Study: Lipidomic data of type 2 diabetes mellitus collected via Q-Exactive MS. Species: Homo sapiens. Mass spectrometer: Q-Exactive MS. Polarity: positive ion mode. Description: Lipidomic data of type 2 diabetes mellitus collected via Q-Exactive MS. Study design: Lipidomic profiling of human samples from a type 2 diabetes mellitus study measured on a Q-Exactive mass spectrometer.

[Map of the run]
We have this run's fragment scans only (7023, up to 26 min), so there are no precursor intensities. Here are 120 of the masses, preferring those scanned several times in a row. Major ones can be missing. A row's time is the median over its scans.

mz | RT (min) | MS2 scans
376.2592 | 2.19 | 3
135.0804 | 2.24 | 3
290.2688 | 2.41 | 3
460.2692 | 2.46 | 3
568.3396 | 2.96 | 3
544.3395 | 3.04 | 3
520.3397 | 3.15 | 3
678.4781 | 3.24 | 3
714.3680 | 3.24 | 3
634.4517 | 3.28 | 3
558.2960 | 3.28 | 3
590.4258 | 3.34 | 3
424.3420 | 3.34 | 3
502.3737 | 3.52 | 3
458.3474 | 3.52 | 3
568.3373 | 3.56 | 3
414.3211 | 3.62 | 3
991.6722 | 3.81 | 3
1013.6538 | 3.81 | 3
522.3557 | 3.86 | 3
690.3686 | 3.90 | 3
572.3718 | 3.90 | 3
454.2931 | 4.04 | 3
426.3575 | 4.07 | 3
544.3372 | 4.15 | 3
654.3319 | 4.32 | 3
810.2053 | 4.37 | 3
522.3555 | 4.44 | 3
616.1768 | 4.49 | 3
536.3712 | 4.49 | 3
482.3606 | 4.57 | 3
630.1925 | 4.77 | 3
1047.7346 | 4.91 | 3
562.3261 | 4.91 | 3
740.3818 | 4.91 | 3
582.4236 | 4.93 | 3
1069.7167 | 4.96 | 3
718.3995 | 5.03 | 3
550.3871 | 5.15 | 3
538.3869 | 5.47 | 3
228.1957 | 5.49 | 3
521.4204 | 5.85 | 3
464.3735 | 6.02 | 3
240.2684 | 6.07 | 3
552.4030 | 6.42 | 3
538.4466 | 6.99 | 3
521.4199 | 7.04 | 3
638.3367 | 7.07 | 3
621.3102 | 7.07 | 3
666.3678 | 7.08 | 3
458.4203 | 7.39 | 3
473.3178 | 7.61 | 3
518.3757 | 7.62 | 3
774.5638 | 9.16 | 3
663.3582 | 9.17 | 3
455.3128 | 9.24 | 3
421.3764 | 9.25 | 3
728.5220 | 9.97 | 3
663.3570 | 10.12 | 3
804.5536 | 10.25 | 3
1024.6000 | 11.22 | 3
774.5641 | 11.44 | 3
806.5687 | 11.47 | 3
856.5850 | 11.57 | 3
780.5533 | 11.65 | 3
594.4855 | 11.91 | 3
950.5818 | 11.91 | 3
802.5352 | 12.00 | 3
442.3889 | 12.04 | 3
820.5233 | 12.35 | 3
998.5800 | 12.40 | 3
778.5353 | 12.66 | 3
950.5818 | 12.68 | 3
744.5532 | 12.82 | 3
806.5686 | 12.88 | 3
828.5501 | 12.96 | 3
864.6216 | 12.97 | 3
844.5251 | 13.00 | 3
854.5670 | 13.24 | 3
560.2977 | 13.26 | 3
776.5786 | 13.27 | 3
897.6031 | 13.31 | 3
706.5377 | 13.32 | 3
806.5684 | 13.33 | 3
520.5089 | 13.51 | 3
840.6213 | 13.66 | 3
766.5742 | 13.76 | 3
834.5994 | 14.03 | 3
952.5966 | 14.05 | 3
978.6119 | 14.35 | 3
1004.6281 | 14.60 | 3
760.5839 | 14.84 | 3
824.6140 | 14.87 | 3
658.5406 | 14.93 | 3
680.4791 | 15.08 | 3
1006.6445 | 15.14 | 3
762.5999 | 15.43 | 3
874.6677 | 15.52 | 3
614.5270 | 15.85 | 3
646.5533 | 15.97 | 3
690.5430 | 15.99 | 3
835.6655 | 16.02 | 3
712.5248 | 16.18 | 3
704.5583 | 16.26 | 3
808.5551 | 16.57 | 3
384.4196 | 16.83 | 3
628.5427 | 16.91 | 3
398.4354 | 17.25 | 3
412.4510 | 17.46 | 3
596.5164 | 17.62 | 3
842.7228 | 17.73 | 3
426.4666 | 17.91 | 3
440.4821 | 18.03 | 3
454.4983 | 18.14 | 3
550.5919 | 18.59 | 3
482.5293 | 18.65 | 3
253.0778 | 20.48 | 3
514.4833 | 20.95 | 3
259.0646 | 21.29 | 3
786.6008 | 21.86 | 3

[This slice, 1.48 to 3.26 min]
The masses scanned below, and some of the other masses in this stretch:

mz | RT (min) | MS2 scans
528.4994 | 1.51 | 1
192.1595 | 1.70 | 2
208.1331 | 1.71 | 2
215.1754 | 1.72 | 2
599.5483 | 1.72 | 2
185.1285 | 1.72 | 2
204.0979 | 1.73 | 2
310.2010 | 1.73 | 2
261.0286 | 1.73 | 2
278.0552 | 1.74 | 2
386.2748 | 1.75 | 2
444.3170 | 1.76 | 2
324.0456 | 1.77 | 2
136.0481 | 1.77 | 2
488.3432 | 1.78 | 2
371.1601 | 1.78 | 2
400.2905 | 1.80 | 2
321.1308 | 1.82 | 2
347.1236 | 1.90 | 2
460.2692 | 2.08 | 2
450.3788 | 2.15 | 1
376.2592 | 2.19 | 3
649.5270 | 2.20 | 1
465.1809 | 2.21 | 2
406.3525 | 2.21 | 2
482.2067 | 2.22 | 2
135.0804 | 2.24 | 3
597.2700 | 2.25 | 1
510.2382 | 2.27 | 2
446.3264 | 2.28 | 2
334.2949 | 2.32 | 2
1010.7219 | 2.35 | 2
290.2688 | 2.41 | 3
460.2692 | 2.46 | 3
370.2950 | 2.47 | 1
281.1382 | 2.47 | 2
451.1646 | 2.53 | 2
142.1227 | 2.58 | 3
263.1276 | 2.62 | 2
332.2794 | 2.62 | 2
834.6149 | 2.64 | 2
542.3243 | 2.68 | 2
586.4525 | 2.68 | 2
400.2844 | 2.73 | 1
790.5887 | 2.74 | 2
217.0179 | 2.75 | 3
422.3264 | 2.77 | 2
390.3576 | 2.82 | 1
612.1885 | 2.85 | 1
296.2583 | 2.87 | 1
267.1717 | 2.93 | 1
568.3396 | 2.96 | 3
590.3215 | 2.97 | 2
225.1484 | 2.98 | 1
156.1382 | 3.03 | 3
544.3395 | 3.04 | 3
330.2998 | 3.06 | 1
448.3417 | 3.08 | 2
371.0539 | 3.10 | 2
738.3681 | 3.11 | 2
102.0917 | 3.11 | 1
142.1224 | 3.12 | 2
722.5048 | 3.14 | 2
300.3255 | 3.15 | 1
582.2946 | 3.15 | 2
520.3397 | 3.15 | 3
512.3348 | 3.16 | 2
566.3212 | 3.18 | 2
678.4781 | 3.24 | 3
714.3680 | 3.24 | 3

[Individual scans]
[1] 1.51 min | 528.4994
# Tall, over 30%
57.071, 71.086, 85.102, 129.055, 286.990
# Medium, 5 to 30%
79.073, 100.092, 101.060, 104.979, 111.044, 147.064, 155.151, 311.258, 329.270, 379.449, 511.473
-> Likely formula C32H62O4 ([M+NH4]+, ion C32H66NO4+). (p = 0.94).
Structure candidates for C32H62O4 [M+NH4]+, most likely first:
- bis(11-methyldodecyl) hexanedioate, CC(C)CCCCCCCCCCOC(=O)CCCCC(=O)OCCCCCCCCCCC(C)C, p=23%
- ditridecyl hexanedioate, CCCCCCCCCCCCCOC(=O)CCCCC(=O)OCCCCCCCCCCCCC, p=6%
- bis(3-butylnonyl) hexanedioate, CCCCCCC(CCCC)CCOC(=O)CCCCC(=O)OCCC(CCCC)CCCCCC, p=5%
- something else, p=66%
Peak assignments:
- m/z 511.473 C32H63O4+ (NH3 lost)
- m/z 329.270 C19H37O4+ (C13H29N lost)
- m/z 129.055 C6H9O3+
- m/z 111.044 C6H7O2+
- m/z 101.060 C5H9O2+
- m/z 85.102 C6H13+
- m/z 71.086 C5H11+
- m/z 57.071 C4H9+

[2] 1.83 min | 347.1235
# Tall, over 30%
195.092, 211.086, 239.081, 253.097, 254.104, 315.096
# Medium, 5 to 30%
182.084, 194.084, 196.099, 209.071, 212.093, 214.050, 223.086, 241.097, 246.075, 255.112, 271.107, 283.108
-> [M+H]+ of C17H18N2O6; best candidate, uncertain: Nifedipine, COC(=O)C1=C(C)NC(C)=C(C(=O)OC)C1c1ccccc1[N+](=O)[O-].

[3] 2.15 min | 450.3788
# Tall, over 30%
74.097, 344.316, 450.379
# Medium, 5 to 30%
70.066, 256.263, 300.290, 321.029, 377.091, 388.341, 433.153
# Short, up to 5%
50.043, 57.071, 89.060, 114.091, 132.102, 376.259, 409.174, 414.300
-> Likely formula C24H51NO6 ([M+H]+, ion C24H52NO6+).

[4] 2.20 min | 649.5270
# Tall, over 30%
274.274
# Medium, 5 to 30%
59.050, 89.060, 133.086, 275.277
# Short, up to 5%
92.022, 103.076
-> Small ions: 133.086 C6H13O3+, 89.060 C4H9O2+. Possible markers: 89.060 (polyethylene glycol unit).

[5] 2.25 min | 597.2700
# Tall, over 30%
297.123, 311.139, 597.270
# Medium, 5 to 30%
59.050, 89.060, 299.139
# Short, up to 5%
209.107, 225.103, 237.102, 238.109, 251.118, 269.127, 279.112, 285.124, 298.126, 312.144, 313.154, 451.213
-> Best ion formula, uncertain: C34H37N4O6+. (p = 0.68).
Peak assignments:
- m/z 597.270 C34H37N4O6+ precursor
- m/z 311.139 C18H19N2O3+
- m/z 299.139 C17H19N2O3+
- m/z 297.123 C17H17N2O3+
- m/z 285.124 C16H17N2O3+
- m/z 251.118 C16H15N2O+
- m/z 237.102 C15H13N2O+
- m/z 225.103 C14H13N2O+
- m/z 59.050 C3H7O+

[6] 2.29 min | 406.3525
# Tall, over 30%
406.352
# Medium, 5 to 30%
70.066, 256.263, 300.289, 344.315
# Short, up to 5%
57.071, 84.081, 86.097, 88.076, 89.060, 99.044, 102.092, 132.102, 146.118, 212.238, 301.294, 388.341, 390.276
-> Ion formula C22H48NO5+; adduct and structure open.

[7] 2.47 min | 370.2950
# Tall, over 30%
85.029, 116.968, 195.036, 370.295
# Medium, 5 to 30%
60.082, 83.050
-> Ion formula C21H40NO4+; adduct and structure open. (p = 1.00). Class: Fatty Acyls.
Peak assignments:
- m/z 370.295 C21H40NO4+ precursor
- m/z 85.029 C4H5O2+
- m/z 83.050 C5H7O+
- m/z 60.082 C3H10N+

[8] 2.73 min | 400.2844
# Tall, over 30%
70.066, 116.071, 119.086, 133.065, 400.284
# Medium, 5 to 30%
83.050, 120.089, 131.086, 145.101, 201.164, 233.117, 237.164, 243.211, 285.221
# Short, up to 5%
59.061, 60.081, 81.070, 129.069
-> Candidate ion formulas, none certain: C25H38NO3+, score 0.88. Top candidate: [M+H]+ of C25H37NO3. Assuming C25H38NO3+: peaks explained: 285.221 C20H29O+, 243.211 C18H27+, 237.164 C18H21+, 233.117 C14H17O3+, 201.164 C15H21+, 145.101 C11H13+, 133.065 C9H9O+, 131.086 C10H11+, 129.069 C10H9+, 119.086 C9H11+, 116.071 C5H10NO2+, 83.050 C5H7O+, 81.070 C6H9+, 70.066 C4H8N+, 60.081 C3H10N+.

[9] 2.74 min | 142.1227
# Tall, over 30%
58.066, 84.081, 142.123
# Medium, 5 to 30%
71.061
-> Likely formula C8H15NO ([M+H]+, ion C8H16NO+). (p = 0.72).
Peak assignments:
- m/z 142.123 C8H16NO+ precursor
- m/z 84.081 C5H10N+ (C3H6O lost)
- m/z 58.066 C3H8N+ (C5H8O lost)

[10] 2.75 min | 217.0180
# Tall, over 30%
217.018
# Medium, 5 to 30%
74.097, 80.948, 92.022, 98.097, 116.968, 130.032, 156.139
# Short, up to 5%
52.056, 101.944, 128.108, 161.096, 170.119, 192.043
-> Unknown.

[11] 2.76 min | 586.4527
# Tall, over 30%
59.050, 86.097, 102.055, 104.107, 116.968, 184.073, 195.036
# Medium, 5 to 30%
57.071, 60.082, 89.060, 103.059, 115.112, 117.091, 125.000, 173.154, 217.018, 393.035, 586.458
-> Small ions: 173.154 C10H21O2+, 117.091 C6H13O2+, 115.112 C7H15O+, 104.107 C5H14NO+, 102.055 C4H8NO2+, 89.060 C4H9O2+, 86.097 C5H12N+. Possible markers: 104.107 (choline).

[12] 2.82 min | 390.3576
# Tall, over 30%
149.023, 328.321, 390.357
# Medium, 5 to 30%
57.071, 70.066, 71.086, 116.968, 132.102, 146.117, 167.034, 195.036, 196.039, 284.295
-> Ion formula C22H48NO4+; adduct and structure open.

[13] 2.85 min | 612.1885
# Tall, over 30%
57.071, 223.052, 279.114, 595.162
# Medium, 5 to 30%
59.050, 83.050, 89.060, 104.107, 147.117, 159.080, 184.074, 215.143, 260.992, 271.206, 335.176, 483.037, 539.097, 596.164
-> Small ions: 147.117 C11H15+, 104.107 C5H14NO+, 89.060 C4H9O2+. Possible markers: 89.060 (polyethylene glycol unit).

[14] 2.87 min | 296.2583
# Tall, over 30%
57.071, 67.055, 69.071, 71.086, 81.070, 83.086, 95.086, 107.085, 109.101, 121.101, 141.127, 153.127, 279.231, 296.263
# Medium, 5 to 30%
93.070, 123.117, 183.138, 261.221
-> Losses from the precursor: H2O + NH3 to 261.221. Small ions: 123.117 C9H15+, 121.101 C9H13+, 109.101 C8H13+, 107.085 C8H11+, 95.086 C7H11+, 93.070 C7H9+, 83.086 C6H11+, 81.070 C6H9+, 71.086 C5H11+, 69.071 C5H9+, 67.055 C5H7+.

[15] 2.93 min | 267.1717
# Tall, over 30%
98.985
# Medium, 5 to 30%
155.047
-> Tributyl phosphate, CCCCOP(=O)(OCCCC)OCCCC; C12H27O4P, [M+H]+. No standard was run. (p = 0.91).
Structure candidates for C12H27O4P [M+H]+, most likely first:
- Tributyl phosphate, CCCCOP(=O)(OCCCC)OCCCC, p=91%
- something else, p=9%
Peak assignments:
- m/z 155.047 C4H12O4P+ (C8H16 lost)
- m/z 98.985 H4O4P+ (C12H24 lost)

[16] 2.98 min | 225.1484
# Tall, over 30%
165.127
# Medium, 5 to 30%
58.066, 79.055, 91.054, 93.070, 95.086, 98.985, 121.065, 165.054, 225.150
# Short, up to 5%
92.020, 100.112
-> Ion formula C13H21O3+; adduct and structure open. (p = 0.99).
Peak assignments:
- m/z 225.150 C13H21O3+ precursor
- m/z 165.127 C11H17O+ (C2H4O2 lost)
- m/z 121.065 C8H9O+ (C5H12O2 lost)
- m/z 95.086 C7H11+ (C6H10O3 lost)
- m/z 93.070 C7H9+ (C6H12O3 lost)
- m/z 91.054 C7H7+ (C6H14O3 lost)
- m/z 79.055 C6H7+ (C7H14O3 lost)

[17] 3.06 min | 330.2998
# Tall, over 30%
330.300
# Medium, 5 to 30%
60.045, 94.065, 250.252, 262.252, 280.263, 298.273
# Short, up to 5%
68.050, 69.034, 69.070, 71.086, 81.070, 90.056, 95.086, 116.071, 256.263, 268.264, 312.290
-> Likely formula C19H39NO3 ([M+H]+, ion C19H40NO3+). (p = 0.97).
Peak assignments:
- m/z 330.300 C19H40NO3+ precursor
- m/z 312.290 C19H38NO2+ (H2O lost)
- m/z 268.264 C17H34NO+ (C2H6O2 lost)
- m/z 116.071 C5H10NO2+
- m/z 95.086 C7H11+
- m/z 94.065 C6H8N+
- m/z 90.056 C3H8NO2+
- m/z 81.070 C6H9+
- m/z 71.086 C5H11+
- m/z 69.070 C5H9+
- m/z 69.034 C4H5O+
- m/z 68.050 C4H6N+
- m/z 60.045 C2H6NO+

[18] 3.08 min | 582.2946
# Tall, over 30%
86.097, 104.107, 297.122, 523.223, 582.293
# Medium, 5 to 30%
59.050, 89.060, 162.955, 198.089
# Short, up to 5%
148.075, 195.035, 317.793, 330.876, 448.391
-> Losses from the precursor: C3H9N to 523.223. Small ions: 104.107 C5H14NO+, 89.060 C4H9O2+, 86.097 C5H12N+. Possible markers: 104.107 (choline), 86.097 (leucine or isoleucine immonium).

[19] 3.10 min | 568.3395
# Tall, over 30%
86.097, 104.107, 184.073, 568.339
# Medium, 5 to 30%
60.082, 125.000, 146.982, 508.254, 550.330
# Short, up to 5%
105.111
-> Tentatively the lipid LPC 22:6 (C30H50NO7P, [M+H]+). (p = 0.56).
Peak assignments:
- m/z 568.339 C30H51NO7P+ precursor
- m/z 550.330 C30H49NO6P+ (H2O lost)
- m/z 184.073 C5H15NO4P+
- m/z 125.000 C2H6O4P+
- m/z 104.107 C5H14NO+
- m/z 86.097 C5H12N+
- m/z 60.082 C3H10N+

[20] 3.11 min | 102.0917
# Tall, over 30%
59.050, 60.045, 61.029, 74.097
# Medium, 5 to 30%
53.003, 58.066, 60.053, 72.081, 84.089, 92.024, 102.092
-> Best ion formula, uncertain: C5H12NO+. (p = 0.90).
Peak assignments:
- m/z 102.092 C5H12NO+ precursor
- m/z 74.097 C4H12N+ (CO lost)
- m/z 72.081 C4H10N+ (CH2O lost)
- m/z 60.045 C2H6NO+ (C3H6 lost)
- m/z 59.050 C3H7O+ (C2H5N lost)
- m/z 58.066 C3H8N+ (C2H4O lost)

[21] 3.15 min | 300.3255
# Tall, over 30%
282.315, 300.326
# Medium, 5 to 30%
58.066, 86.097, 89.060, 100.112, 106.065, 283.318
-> Likely formula C19H41NO ([M+H]+, ion C19H42NO+).

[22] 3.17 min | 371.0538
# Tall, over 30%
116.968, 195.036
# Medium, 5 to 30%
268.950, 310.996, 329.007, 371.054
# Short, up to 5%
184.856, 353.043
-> Likely metal adduct ion. (p = 0.78)

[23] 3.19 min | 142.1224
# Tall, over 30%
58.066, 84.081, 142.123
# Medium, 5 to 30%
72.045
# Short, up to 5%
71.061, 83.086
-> Likely formula C8H15NO ([M+H]+, ion C8H16NO+). (p = 0.72).
Peak assignments:
- m/z 142.123 C8H16NO+ precursor
- m/z 84.081 C5H10N+ (C3H6O lost)
- m/z 83.086 C6H11+ (C2H5NO lost)
- m/z 72.045 C3H6NO+ (C5H10 lost)
- m/z 58.066 C3H8N+ (C5H8O lost)

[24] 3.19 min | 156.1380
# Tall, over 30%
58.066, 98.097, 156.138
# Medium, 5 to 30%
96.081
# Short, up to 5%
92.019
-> [M+H]+ of C9H17NO; best candidate, uncertain: Triacetonamine, CC1(C)CC(=O)CC(C)(C)N1. (p = 0.66).
Structure candidates for C9H17NO [M+H]+, most likely first:
- Triacetonamine, CC1(C)CC(=O)CC(C)(C)N1, p=66%
- something else, p=34%
Peak assignments:
- m/z 156.138 C9H18NO+ precursor
- m/z 98.097 C6H12N+ (C3H6O lost)
- m/z 96.081 C6H10N+ (C3H8O lost)
- m/z 58.066 C3H8N+ (C6H10O lost)

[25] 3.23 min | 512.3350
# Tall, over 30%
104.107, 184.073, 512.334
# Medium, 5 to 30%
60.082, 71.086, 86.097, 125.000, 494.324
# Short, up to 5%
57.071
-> Tentatively the lipid LPC 16:0;O (C24H50NO8P, [M+H]+). (p = 0.98).
Peak assignments:
- m/z 512.334 C24H51NO8P+ precursor
- m/z 184.073 C5H15NO4P+
- m/z 125.000 C2H6O4P+
- m/z 104.107 C5H14NO+
- m/z 86.097 C5H12N+
- m/z 71.086 C5H11+
- m/z 60.082 C3H10N+
- m/z 57.071 C4H9+

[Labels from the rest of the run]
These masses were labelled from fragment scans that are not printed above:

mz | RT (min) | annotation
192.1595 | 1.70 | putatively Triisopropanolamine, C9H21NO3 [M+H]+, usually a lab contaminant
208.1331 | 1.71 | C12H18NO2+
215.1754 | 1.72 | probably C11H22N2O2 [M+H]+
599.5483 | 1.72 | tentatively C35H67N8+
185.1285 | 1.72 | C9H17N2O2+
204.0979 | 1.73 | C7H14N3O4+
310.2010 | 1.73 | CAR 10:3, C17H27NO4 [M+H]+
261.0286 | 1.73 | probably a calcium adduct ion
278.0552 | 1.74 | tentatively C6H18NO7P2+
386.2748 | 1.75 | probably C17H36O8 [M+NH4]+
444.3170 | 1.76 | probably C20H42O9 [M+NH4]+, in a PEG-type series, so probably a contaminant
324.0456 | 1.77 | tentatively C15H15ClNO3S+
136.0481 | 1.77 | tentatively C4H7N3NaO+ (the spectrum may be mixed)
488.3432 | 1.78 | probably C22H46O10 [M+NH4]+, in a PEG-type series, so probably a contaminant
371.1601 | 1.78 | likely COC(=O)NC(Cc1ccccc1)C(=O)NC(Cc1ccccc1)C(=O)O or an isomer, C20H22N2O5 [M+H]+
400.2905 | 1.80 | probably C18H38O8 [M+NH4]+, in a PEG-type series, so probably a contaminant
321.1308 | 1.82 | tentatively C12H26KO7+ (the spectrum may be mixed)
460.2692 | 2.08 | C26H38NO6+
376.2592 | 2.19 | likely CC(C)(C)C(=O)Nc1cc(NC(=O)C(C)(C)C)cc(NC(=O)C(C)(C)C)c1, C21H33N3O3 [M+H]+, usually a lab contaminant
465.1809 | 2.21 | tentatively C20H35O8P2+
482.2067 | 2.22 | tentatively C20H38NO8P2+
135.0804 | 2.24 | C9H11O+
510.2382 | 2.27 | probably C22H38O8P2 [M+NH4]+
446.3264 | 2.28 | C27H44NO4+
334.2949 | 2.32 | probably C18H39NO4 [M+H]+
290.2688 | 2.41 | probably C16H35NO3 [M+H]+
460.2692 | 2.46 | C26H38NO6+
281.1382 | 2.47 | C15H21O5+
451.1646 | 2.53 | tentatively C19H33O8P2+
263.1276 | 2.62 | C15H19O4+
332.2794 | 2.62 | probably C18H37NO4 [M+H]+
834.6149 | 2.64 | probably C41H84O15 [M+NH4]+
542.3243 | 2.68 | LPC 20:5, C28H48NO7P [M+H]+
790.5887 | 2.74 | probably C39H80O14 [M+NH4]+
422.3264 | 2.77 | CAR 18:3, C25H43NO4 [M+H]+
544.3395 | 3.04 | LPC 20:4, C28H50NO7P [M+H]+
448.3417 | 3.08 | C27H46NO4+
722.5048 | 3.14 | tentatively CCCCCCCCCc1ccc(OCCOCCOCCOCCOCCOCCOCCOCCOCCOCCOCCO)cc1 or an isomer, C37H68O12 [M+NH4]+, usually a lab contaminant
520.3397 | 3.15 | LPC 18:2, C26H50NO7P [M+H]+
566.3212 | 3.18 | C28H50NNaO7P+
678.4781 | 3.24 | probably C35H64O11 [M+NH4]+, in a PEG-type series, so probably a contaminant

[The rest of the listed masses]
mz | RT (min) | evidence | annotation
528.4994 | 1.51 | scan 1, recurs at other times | probably C32H62O4 [M+NH4]+ (perhaps background, or a peak's tail)
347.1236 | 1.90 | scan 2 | tentatively Nifedipine, C17H18N2O6 [M+H]+
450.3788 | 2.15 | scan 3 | probably C24H51NO6 [M+H]+
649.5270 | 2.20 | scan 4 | unassigned
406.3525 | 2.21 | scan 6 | probably C22H48NO5+
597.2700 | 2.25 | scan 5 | tentatively C34H37N4O6+
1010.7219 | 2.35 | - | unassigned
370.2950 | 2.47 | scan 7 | C21H40NO4+
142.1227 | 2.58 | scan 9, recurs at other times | probably C8H15NO [M+H]+ (perhaps background, or a peak's tail)
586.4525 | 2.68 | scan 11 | unassigned
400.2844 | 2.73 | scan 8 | unassigned
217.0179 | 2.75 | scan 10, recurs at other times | unassigned (perhaps background, or a peak's tail)
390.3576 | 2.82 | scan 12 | probably C22H48NO4+
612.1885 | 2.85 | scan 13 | unassigned
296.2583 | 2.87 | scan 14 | unassigned
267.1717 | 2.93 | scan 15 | Tributyl phosphate, C12H27O4P [M+H]+, usually a lab contaminant
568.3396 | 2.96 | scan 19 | tentatively LPC 22:6, C30H50NO7P [M+H]+
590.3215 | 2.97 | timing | probably [M+Na]+ of the molecule that gives 568.3396 (tentatively LPC 22:6)
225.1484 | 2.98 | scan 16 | C13H21O3+
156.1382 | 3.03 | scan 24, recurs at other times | tentatively Triacetonamine, C9H17NO [M+H]+, usually a lab contaminant (perhaps background, or a peak's tail)
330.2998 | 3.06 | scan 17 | probably C19H39NO3 [M+H]+
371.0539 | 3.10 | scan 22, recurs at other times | probably a metal adduct ion (perhaps background, or a peak's tail)
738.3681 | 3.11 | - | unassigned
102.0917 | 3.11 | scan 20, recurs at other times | tentatively C5H12NO+ (perhaps background, or a peak's tail)
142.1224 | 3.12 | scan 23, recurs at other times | probably C8H15NO [M+H]+ (perhaps background, or a peak's tail)
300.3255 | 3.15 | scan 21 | probably C19H41NO [M+H]+
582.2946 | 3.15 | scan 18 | unassigned
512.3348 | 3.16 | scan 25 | tentatively LPC 16:0;O, C24H50NO8P [M+H]+
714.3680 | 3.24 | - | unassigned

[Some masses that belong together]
- At 2.96 min, 2 masses probably come from one molecule, tentatively LPC 22:6 (C30H50NO7P): 568.3396 [M+H]+ and 590.3215 [M+Na]+.